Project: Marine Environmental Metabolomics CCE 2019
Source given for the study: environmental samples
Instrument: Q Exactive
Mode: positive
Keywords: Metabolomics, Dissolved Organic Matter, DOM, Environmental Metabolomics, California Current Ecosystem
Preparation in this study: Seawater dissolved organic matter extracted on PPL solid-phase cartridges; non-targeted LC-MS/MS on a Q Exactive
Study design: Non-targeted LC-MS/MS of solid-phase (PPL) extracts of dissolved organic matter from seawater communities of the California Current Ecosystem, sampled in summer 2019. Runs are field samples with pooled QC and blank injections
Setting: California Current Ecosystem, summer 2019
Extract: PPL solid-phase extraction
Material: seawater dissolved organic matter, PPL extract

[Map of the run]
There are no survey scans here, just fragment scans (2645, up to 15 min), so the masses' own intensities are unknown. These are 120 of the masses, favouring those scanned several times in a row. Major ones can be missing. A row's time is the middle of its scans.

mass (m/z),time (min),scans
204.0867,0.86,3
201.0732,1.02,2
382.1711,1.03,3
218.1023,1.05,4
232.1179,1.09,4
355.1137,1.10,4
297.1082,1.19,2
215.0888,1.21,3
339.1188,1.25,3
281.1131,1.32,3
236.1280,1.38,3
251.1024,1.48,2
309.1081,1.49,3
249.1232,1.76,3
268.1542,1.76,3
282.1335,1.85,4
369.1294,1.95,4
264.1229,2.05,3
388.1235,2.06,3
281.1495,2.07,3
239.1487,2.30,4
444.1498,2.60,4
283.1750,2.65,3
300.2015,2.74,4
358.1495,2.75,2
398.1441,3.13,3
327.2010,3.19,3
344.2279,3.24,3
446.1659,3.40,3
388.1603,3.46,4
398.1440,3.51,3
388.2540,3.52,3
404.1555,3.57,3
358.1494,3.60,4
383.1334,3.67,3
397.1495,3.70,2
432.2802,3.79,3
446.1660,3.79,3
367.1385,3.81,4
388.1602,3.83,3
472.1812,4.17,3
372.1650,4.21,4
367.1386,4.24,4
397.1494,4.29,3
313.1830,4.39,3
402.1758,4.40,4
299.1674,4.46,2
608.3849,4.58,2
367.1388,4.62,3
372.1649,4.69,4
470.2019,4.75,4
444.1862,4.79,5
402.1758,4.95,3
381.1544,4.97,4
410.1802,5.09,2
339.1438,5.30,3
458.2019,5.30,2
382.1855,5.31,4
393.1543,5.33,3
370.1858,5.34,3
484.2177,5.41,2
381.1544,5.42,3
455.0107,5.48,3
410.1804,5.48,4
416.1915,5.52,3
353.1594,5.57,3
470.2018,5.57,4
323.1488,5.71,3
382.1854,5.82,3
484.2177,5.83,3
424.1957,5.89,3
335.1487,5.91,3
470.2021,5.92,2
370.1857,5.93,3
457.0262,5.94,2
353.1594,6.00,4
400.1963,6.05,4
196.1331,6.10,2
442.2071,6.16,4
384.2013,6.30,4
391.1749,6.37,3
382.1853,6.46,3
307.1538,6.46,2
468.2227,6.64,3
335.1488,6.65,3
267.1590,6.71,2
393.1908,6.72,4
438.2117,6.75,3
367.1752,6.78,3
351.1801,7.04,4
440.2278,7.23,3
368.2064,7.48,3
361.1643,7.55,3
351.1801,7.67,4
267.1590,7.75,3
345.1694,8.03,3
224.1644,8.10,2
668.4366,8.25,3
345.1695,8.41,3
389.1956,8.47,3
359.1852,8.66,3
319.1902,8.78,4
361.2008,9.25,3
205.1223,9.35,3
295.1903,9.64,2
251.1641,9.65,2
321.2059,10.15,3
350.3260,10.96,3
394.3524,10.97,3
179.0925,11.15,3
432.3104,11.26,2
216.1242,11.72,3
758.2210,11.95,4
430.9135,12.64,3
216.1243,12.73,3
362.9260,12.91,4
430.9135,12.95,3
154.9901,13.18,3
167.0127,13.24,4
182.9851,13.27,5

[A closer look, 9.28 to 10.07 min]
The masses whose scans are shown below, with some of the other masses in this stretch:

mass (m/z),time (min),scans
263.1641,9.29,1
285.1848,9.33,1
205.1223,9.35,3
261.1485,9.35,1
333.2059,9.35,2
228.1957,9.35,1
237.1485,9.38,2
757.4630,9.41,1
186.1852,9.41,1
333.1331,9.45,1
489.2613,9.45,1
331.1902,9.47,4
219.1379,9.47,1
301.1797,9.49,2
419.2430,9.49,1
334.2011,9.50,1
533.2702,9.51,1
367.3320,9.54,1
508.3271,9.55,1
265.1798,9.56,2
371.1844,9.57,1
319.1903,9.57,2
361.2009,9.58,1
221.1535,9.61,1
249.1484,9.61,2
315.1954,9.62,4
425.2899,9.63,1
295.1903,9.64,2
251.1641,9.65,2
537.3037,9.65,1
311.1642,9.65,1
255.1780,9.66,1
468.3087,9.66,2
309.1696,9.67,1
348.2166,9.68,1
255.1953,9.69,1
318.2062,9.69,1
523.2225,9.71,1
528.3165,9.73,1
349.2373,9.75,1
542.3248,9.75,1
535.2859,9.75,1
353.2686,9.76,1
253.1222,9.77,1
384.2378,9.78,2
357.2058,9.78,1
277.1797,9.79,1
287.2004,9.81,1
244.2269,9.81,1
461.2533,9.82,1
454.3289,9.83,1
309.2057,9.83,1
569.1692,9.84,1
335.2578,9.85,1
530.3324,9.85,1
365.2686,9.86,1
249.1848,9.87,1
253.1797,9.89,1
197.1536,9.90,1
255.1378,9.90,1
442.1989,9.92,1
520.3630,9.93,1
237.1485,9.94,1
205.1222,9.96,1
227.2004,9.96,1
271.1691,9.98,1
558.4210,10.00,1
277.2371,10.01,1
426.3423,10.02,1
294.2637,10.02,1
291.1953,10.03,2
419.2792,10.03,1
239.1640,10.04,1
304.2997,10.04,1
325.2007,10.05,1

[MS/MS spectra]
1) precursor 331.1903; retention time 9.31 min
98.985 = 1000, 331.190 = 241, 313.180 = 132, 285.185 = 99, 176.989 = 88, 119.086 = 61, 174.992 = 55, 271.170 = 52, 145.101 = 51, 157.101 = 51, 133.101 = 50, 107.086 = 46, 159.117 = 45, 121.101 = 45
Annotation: Ion formula C20H27O4+; adduct and structure open. Much of the strong signal is not assigned to this ion.

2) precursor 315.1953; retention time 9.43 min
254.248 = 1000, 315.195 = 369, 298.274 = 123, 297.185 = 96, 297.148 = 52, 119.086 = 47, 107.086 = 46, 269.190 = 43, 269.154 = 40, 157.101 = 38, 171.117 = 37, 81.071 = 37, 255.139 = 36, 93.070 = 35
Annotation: Best ion formula, uncertain: C20H27O3+. Much of the strong signal is not assigned to this ion.

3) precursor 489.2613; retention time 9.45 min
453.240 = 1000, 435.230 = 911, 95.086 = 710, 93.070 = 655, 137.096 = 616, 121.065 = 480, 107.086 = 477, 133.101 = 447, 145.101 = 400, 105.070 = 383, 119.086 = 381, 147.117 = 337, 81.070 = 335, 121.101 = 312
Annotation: Fragments with one fitting formula: 147.117 C11H15+, 137.096 C9H13O+, 121.065 C8H9O+, 119.086 C9H11+, 107.086 C8H11+, 105.070 C8H9+, 95.086 C7H11+, 93.070 C7H9+, 81.070 C6H9+.

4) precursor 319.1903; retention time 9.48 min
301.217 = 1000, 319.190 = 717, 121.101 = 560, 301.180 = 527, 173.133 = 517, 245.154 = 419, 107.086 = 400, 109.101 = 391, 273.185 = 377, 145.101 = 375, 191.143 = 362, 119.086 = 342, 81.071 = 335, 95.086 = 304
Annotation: Ion formula C19H27O4+; adduct and structure open. (p = 1.00).
Assigned peaks:
m/z 81.071 C6H9+
m/z 95.086 C7H11+
m/z 107.086 C8H11+
m/z 109.101 C8H13+
m/z 119.086 C9H11+
m/z 173.133 C13H17+
m/z 191.143 C13H19O+
m/z 245.154 C16H21O2+
m/z 273.185 C18H25O2+
m/z 301.180 C19H25O3+
m/z 319.190 C19H27O4+ precursor

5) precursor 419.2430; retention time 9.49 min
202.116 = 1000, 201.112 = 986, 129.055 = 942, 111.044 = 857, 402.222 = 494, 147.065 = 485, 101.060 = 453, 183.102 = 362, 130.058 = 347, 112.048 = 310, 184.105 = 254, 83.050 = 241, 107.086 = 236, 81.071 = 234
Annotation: Best ion formula, uncertain: C24H35O6+. Another ion of the same compound would help confirm this. (p = 0.83).
Assigned peaks:
m/z 81.071 C6H9+
m/z 83.050 C5H7O+
m/z 101.060 C5H9O2+
m/z 107.086 C8H11+
m/z 111.044 C6H7O2+
m/z 129.055 C6H9O3+
m/z 147.065 C6H11O4+
m/z 183.102 C10H15O3+
m/z 201.112 C10H17O4+

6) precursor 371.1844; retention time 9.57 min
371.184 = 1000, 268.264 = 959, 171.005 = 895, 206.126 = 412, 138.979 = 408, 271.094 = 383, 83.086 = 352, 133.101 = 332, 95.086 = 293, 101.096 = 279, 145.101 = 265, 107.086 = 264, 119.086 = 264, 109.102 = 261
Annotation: Fragments with one fitting formula: 119.086 C9H11+, 109.102 C8H13+, 107.086 C8H11+, 101.096 C6H13O+, 95.086 C7H11+, 83.086 C6H11+.

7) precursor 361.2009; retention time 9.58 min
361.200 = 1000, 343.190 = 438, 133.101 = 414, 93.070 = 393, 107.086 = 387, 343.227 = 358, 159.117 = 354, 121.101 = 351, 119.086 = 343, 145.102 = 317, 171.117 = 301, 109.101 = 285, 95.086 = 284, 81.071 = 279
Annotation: Ion formula C21H29O5+; adduct and structure open. (p = 1.00).
Chance of each structure for C21H28O5 [M+H]+:
Cortisone, CC12CCC(=O)C=C1CCC1C2C(=O)CC2(C)C1CCC2(O)C(=O)CO (0.12)
something else (0.88)
Assigned peaks:
m/z 81.071 C6H9+
m/z 93.070 C7H9+
m/z 95.086 C7H11+
m/z 107.086 C8H11+
m/z 109.101 C8H13+
m/z 119.086 C9H11+
m/z 171.117 C13H15+
m/z 361.200 C21H29O5+ precursor

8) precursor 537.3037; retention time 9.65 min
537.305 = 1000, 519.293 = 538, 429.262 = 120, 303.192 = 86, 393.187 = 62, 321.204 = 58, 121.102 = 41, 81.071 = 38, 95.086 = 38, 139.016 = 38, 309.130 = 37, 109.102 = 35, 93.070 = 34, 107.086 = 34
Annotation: Ion C27H46NaO9+, likely [M+Na]+ of C27H46O9; structure open. (p = 0.98).
Assigned peaks:
m/z 81.071 C6H9+
m/z 93.070 C7H9+
m/z 95.086 C7H11+
m/z 107.086 C8H11+
m/z 109.102 C8H13+
m/z 321.204 C17H30NaO4+
m/z 429.262 C24H38NaO5+
m/z 519.293 C27H44NaO8+
m/z 537.305 C27H46NaO9+ precursor

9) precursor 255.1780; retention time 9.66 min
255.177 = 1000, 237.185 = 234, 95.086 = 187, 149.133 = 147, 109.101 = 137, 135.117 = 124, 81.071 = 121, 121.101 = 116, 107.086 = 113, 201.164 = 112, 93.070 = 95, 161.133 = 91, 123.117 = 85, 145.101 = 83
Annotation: Fragments with one fitting formula: 149.133 C11H17+, 135.117 C10H15+, 123.117 C9H15+, 109.101 C8H13+, 107.086 C8H11+, 95.086 C7H11+, 93.070 C7H9+, 81.071 C6H9+.

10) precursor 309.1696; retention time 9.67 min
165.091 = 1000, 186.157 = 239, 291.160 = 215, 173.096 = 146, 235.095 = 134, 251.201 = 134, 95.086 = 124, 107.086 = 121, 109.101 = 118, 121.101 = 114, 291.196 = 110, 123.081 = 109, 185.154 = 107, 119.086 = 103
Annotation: Ion formula C17H25O5+; adduct and structure open. (p = 0.99).
Assigned peaks:
m/z 95.086 C7H11+
m/z 107.086 C8H11+
m/z 109.101 C8H13+
m/z 119.086 C9H11+
m/z 123.081 C8H11O+
m/z 165.091 C10H13O2+
m/z 185.154 C11H21O2+
m/z 291.160 C17H23O4+

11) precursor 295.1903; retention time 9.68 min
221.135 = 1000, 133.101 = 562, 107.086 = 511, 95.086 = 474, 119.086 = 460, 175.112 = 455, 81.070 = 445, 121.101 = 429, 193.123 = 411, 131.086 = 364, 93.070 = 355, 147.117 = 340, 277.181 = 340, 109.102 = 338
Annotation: Ion C17H27O4+, likely [M+H]+ of C17H26O4; structure open. (p = 0.83).
Assigned peaks:
m/z 81.070 C6H9+
m/z 93.070 C7H9+
m/z 95.086 C7H11+
m/z 107.086 C8H11+
m/z 109.102 C8H13+
m/z 119.086 C9H11+
m/z 131.086 C10H11+
m/z 147.117 C11H15+
m/z 175.112 C12H15O+
m/z 193.123 C12H17O2+
m/z 277.181 C17H25O3+

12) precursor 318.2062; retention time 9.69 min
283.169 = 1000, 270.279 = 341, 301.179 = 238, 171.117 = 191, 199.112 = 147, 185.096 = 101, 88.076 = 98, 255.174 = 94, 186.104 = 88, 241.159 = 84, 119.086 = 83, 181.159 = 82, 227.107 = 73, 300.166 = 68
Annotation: Ion C19H28NO3+, likely [M+NH4]+ of C19H24O3; structure open. (p = 0.96).
Assigned peaks:
m/z 119.086 C9H11+
m/z 171.117 C13H15+
m/z 181.159 C12H21O+
m/z 185.096 C13H13O+
m/z 199.112 C14H15O+
m/z 241.159 C17H21O+
m/z 255.174 C18H23O+
m/z 283.169 C19H23O2+

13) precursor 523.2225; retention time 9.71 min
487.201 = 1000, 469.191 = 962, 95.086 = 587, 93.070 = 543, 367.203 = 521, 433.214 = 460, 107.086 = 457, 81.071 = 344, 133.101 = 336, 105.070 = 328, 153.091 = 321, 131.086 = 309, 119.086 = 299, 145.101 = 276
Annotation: Fragments with one fitting formula: 131.086 C10H11+, 119.086 C9H11+, 107.086 C8H11+, 105.070 C8H9+, 95.086 C7H11+, 93.070 C7H9+, 81.071 C6H9+.

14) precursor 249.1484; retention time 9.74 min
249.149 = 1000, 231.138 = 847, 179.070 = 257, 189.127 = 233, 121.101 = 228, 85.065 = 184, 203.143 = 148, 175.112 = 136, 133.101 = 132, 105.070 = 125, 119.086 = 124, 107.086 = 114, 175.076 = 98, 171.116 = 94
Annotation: Ion C15H21O3+, likely [M+H]+ of C15H20O3; structure open. (p = 0.75).
Assigned peaks:
m/z 85.065 C5H9O+
m/z 105.070 C8H9+
m/z 107.086 C8H11+
m/z 119.086 C9H11+
m/z 171.116 C13H15+
m/z 175.076 C11H11O2+
m/z 175.112 C12H15O+
m/z 179.070 C10H11O3+
m/z 189.127 C13H17O+
m/z 203.143 C14H19O+
m/z 231.138 C15H19O2+
m/z 249.149 C15H21O3+ precursor

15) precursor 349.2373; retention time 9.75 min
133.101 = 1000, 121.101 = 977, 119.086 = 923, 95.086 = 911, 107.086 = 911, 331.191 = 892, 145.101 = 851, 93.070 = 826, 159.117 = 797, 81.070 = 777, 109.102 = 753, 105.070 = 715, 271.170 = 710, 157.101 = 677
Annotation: Ion C21H33O4+, likely [M+H]+ of C21H32O4; structure open. (p = 0.83).
Assigned peaks:
m/z 81.070 C6H9+
m/z 93.070 C7H9+
m/z 95.086 C7H11+
m/z 105.070 C8H9+
m/z 107.086 C8H11+
m/z 109.102 C8H13+
m/z 119.086 C9H11+
m/z 271.170 C18H23O2+

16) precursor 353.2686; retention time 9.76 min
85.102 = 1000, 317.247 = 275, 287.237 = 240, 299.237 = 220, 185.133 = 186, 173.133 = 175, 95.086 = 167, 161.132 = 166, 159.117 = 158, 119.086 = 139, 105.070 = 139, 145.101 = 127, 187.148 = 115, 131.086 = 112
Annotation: Ion C21H37O4+, likely [M+H]+ of C21H36O4; structure open. (p = 0.88).
Assigned peaks:
m/z 85.102 C6H13+
m/z 95.086 C7H11+
m/z 105.070 C8H9+
m/z 119.086 C9H11+
m/z 131.086 C10H11+
m/z 161.132 C12H17+
m/z 173.133 C13H17+
m/z 185.133 C14H17+
m/z 187.148 C14H19+
m/z 287.237 C20H31O+

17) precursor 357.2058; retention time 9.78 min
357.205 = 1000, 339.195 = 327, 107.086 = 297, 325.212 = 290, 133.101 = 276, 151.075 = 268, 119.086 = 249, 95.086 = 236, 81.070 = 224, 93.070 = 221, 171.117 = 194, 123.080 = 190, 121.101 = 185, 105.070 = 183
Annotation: Ion formula C22H29O4+; adduct and structure open. (p = 1.00).
Assigned peaks:
m/z 81.070 C6H9+
m/z 93.070 C7H9+
m/z 95.086 C7H11+
m/z 105.070 C8H9+
m/z 107.086 C8H11+
m/z 119.086 C9H11+
m/z 123.080 C8H11O+
m/z 151.075 C9H11O2+
m/z 171.117 C13H15+
m/z 339.195 C22H27O3+
m/z 357.205 C22H29O4+ precursor

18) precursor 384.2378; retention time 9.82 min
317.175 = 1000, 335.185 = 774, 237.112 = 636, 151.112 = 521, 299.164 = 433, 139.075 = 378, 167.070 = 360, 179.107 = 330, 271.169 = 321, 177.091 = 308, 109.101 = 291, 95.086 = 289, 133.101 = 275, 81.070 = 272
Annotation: Ion C20H34NO6+, likely [M+NH4]+ of C20H30O6; structure open. (p = 0.97).
Assigned peaks:
m/z 81.070 C6H9+
m/z 95.086 C7H11+
m/z 109.101 C8H13+
m/z 139.075 C8H11O2+
m/z 151.112 C10H15O+
m/z 167.070 C9H11O3+
m/z 177.091 C11H13O2+
m/z 179.107 C11H15O2+
m/z 271.169 C18H23O2+
m/z 299.164 C19H23O3+
m/z 317.175 C19H25O4+
m/z 335.185 C19H27O5+

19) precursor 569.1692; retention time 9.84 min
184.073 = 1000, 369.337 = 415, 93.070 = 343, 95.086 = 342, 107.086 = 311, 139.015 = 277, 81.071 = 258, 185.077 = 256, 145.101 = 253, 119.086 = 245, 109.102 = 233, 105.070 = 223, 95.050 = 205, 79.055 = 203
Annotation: Fragments with one fitting formula: 119.086 C9H11+, 109.102 C8H13+, 107.086 C8H11+, 105.070 C8H9+, 95.086 C7H11+, 95.050 C6H7O+, 93.070 C7H9+, 81.071 C6H9+, 79.055 C6H7+.

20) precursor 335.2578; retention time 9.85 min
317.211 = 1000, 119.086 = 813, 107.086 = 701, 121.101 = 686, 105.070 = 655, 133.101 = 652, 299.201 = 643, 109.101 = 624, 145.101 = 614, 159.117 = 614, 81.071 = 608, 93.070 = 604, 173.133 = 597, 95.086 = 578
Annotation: Ion formula C21H35O3+; adduct and structure open. (p = 0.99).
Assigned peaks:
m/z 81.071 C6H9+
m/z 93.070 C7H9+
m/z 95.086 C7H11+
m/z 105.070 C8H9+
m/z 107.086 C8H11+
m/z 109.101 C8H13+
m/z 119.086 C9H11+
m/z 173.133 C13H17+

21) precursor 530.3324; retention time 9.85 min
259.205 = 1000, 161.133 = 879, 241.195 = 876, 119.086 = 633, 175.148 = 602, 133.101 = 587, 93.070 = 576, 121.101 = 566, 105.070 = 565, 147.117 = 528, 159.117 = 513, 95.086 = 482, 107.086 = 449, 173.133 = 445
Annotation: Ion C27H48NO9+, likely [M+NH4]+ of C27H44O9; structure open. (p = 0.96).
Assigned peaks:
m/z 93.070 C7H9+
m/z 95.086 C7H11+
m/z 105.070 C8H9+
m/z 107.086 C8H11+
m/z 119.086 C9H11+
m/z 147.117 C11H15+
m/z 161.133 C12H17+
m/z 173.133 C13H17+
m/z 175.148 C13H19+
m/z 241.195 C18H25+
m/z 259.205 C18H27O+

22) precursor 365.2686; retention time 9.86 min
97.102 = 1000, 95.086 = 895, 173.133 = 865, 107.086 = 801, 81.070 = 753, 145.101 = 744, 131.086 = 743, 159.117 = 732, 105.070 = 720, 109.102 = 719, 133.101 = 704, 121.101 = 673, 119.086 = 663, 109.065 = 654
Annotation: Ion C22H37O4+, likely [M+H]+ of C22H36O4; structure open. (p = 0.83).
Assigned peaks:
m/z 81.070 C6H9+
m/z 95.086 C7H11+
m/z 97.102 C7H13+
m/z 105.070 C8H9+
m/z 107.086 C8H11+
m/z 109.065 C7H9O+
m/z 109.102 C8H13+
m/z 119.086 C9H11+
m/z 131.086 C10H11+
m/z 173.133 C13H17+

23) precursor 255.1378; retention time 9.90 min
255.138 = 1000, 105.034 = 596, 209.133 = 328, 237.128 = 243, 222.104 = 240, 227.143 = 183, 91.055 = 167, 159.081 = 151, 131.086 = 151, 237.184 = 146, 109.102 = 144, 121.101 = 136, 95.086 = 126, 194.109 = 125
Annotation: Ion formula C17H19O2+; adduct and structure open. (p = 1.00).
Assigned peaks:
m/z 91.055 C7H7+
m/z 95.086 C7H11+
m/z 105.034 C7H5O+
m/z 109.102 C8H13+
m/z 131.086 C10H11+
m/z 159.081 C11H11O+
m/z 194.109 C15H14+•
m/z 209.133 C16H17+
m/z 222.104 C16H14O+•
m/z 227.143 C16H19O+
m/z 237.128 C17H17O+
m/z 255.138 C17H19O2+ precursor

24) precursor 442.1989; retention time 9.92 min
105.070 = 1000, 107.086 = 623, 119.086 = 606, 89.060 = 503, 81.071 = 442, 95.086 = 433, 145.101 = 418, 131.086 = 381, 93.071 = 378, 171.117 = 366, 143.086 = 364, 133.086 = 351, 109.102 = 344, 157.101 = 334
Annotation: Fragments with one fitting formula: 143.086 C11H11+, 131.086 C10H11+, 119.086 C9H11+, 109.102 C8H13+, 107.086 C8H11+, 105.070 C8H9+, 95.086 C7H11+, 93.071 C7H9+, 89.060 C4H9O2+. Possible markers: 89.060 (polyethylene glycol unit).

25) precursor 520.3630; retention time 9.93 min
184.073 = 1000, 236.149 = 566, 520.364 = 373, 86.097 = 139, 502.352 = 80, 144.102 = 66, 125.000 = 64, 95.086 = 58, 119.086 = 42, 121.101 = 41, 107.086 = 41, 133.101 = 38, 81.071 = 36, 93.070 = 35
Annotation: [M+H]+ of LDGTS 20:5, C30H49NO6 (rule-based lipid annotation). Double-bond position and branching are not determined.
Assigned peaks:
m/z 95.086 C7H11+
m/z 107.086 C8H11+
m/z 119.086 C9H11+
m/z 144.102 C7H14NO2+
m/z 236.149 C10H22NO5+
m/z 520.364 C30H50NO6+ precursor

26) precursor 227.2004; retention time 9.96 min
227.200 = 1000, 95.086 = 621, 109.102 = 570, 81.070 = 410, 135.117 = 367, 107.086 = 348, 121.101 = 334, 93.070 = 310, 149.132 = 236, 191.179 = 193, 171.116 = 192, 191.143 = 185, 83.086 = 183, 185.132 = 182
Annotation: Ion C14H27O2+, likely [M+H]+ of C14H26O2; structure open. (p = 0.91).
Chance of each structure for C14H26O2 [M+H]+:
14-hydroxytetradec-9-en-2-one, CC(=O)CCCCCCC=CCCCCO (0.12)
something else (0.88)
Assigned peaks:
m/z 81.070 C6H9+
m/z 83.086 C6H11+
m/z 93.070 C7H9+
m/z 95.086 C7H11+
m/z 107.086 C8H11+
m/z 109.102 C8H13+
m/z 149.132 C11H17+
m/z 191.179 C14H23+
m/z 227.200 C14H27O2+ precursor

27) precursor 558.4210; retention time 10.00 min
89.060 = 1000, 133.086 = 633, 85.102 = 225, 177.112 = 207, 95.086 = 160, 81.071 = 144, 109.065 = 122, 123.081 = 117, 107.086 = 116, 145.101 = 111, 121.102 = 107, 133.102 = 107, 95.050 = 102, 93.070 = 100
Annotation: Ion C27H60NO10+, likely [M+NH4]+ of C27H56O10; structure open. (p = 0.95).
Chance of each structure for C27H56O10 [M+NH4]+:
CCCCCCCCCOCCOCCOCCOCCOCCOCCOCCOCCOCCO (0.19)
something else (0.81)
Assigned peaks:
m/z 81.071 C6H9+
m/z 85.102 C6H13+
m/z 89.060 C4H9O2+
m/z 93.070 C7H9+
m/z 95.050 C6H7O+
m/z 95.086 C7H11+
m/z 107.086 C8H11+
m/z 109.065 C7H9O+
m/z 123.081 C8H11O+
m/z 177.112 C8H17O4+

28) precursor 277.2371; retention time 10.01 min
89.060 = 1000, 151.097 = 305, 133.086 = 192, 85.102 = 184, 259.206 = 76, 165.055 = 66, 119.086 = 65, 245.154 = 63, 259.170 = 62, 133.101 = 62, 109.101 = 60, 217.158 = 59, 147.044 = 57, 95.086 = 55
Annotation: Tentatively 2-[2-(2-nonoxyethoxy)ethoxy]ethanol, CCCCCCCCCOCCOCCOCCO (C15H32O4, [M+H]+). (p = 0.55).
Chance of each structure for C15H32O4 [M+H]+:
2-[2-(2-nonoxyethoxy)ethoxy]ethanol, CCCCCCCCCOCCOCCOCCO (0.55)
something else (0.45)
Assigned peaks:
m/z 85.102 C6H13+
m/z 95.086 C7H11+
m/z 109.101 C8H13+
m/z 119.086 C9H11+
m/z 151.097 C6H15O4+

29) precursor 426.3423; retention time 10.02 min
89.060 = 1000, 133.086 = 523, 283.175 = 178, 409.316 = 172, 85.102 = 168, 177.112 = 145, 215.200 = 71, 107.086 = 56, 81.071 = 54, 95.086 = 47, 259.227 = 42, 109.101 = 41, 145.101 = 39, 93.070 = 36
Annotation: Ion C21H48NO7+, likely [M+NH4]+ of C21H44O7; structure open. (p = 0.99). Class: Organooxygen compounds.
Chance of each structure for C21H44O7 [M+NH4]+:
CCCCCCCCCOCCOCCOCCOCCOCCOCCO (0.49)
something else (0.51)
Assigned peaks:
m/z 81.071 C6H9+
m/z 85.102 C6H13+
m/z 89.060 C4H9O2+
m/z 95.086 C7H11+
m/z 107.086 C8H11+
m/z 109.101 C8H13+
m/z 177.112 C8H17O4+
m/z 215.200 C13H27O2+
m/z 283.175 C12H27O7+
m/z 409.316 C21H45O7+

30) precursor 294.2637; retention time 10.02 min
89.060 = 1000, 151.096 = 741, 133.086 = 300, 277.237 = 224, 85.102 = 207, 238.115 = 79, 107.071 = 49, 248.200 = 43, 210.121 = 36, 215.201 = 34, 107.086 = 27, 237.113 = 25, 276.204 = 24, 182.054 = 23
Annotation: Comes out with scan 28, and together they fit one molecule, C15H32O4, as [M+H]+ there and [M+NH4]+ here. So this ion is probably C15H36NO4+.
Chance of each structure for C15H32O4 [M+NH4]+:
2-[2-(2-nonoxyethoxy)ethoxy]ethanol, CCCCCCCCCOCCOCCOCCO (0.45)
2-[2-[2-(7-methyloctoxy)ethoxy]ethoxy]ethanol, CC(C)CCCCCCOCCOCCOCCO (0.04)
something else (0.51)
Assigned peaks:
m/z 85.102 C6H13+
m/z 107.071 C4H11O3+
m/z 151.096 C6H15O4+
m/z 277.237 C15H33O4+

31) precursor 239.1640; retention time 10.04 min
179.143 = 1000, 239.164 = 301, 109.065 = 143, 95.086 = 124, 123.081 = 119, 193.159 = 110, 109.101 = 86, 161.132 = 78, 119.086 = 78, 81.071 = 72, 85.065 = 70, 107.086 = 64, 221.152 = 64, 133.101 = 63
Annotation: Ion C14H23O3+, likely [M+H]+ of C14H22O3; structure open. (p = 0.82).
Assigned peaks:
m/z 81.071 C6H9+
m/z 85.065 C5H9O+
m/z 95.086 C7H11+
m/z 107.086 C8H11+
m/z 109.065 C7H9O+
m/z 109.101 C8H13+
m/z 119.086 C9H11+
m/z 123.081 C8H11O+
m/z 161.132 C12H17+
m/z 179.143 C12H19O+
m/z 193.159 C13H21O+
m/z 239.164 C14H23O3+ precursor

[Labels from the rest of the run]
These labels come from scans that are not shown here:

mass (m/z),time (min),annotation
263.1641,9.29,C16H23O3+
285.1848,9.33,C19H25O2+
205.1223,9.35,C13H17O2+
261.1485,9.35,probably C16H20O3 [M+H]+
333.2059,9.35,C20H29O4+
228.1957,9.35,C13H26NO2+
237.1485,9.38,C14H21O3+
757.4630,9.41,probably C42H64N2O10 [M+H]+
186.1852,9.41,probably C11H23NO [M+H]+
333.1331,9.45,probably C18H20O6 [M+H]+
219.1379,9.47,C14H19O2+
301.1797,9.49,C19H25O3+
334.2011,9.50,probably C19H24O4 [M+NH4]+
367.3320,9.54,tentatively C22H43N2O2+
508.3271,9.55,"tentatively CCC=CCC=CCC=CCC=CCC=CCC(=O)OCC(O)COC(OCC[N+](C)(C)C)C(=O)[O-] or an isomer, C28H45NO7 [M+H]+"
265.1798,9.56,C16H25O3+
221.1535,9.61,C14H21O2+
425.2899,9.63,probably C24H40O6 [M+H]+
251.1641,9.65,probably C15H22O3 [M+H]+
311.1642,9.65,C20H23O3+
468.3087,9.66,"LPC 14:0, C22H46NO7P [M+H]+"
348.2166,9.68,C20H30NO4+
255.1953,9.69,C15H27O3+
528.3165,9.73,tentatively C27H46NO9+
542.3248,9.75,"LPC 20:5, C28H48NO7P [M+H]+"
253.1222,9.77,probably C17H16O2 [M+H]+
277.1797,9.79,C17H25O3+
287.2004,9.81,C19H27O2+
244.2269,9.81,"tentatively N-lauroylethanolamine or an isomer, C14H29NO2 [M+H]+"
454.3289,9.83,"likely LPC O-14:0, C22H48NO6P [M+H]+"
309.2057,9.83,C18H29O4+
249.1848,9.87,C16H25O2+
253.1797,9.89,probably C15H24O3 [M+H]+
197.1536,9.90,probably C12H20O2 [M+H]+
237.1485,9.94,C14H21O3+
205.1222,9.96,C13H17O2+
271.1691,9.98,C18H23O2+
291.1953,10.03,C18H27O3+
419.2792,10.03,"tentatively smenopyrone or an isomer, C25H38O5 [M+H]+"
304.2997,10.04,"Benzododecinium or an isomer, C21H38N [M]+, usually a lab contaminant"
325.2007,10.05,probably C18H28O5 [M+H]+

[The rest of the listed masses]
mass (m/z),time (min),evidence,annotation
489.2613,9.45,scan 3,unassigned
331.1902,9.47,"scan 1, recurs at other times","probably C20H27O4+ (the spectrum may be mixed) (perhaps background, or a peak's tail)"
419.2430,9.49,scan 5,tentatively C24H35O6+
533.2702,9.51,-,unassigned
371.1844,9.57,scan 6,unassigned
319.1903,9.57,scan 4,C19H27O4+
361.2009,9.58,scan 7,C21H29O5+
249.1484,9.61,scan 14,probably C15H20O3 [M+H]+
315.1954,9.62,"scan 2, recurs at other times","tentatively C20H27O3+ (the spectrum may be mixed) (perhaps background, or a peak's tail)"
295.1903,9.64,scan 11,probably C17H26O4 [M+H]+
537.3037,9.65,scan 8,probably C27H46O9 [M+Na]+
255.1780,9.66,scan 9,unassigned
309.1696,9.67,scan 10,C17H25O5+
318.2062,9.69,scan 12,probably C19H24O3 [M+NH4]+
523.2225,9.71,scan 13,unassigned
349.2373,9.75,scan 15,probably C21H32O4 [M+H]+
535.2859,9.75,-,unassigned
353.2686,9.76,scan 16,probably C21H36O4 [M+H]+
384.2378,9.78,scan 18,probably C20H30O6 [M+NH4]+
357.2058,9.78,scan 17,C22H29O4+
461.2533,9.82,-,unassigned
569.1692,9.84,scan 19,unassigned
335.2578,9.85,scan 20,C21H35O3+
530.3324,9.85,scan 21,probably C27H44O9 [M+NH4]+
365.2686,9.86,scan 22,probably C22H36O4 [M+H]+
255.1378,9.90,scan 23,C17H19O2+
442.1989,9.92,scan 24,unassigned
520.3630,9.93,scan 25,"LDGTS 20:5, C30H49NO6 [M+H]+"
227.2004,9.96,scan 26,probably C14H26O2 [M+H]+
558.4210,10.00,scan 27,probably C27H56O10 [M+NH4]+
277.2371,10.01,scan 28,"tentatively 2-[2-(2-nonoxyethoxy)ethoxy]ethanol, C15H32O4 [M+H]+, usually a lab contaminant"
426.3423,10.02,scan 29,probably C21H44O7 [M+NH4]+
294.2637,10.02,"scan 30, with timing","probably [M+NH4]+ of the molecule that gives 277.2371 (tentatively 2-[2-(2-nonoxyethoxy)ethoxy]ethanol), usually a lab contaminant"
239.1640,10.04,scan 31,probably C14H22O3 [M+H]+

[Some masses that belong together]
- At 10.01 min, 2 masses probably come from one molecule, tentatively 2-[2-(2-nonoxyethoxy)ethoxy]ethanol (C15H32O4), usually a lab contaminant: 277.2371 [M+H]+ and 294.2637 [M+NH4]+.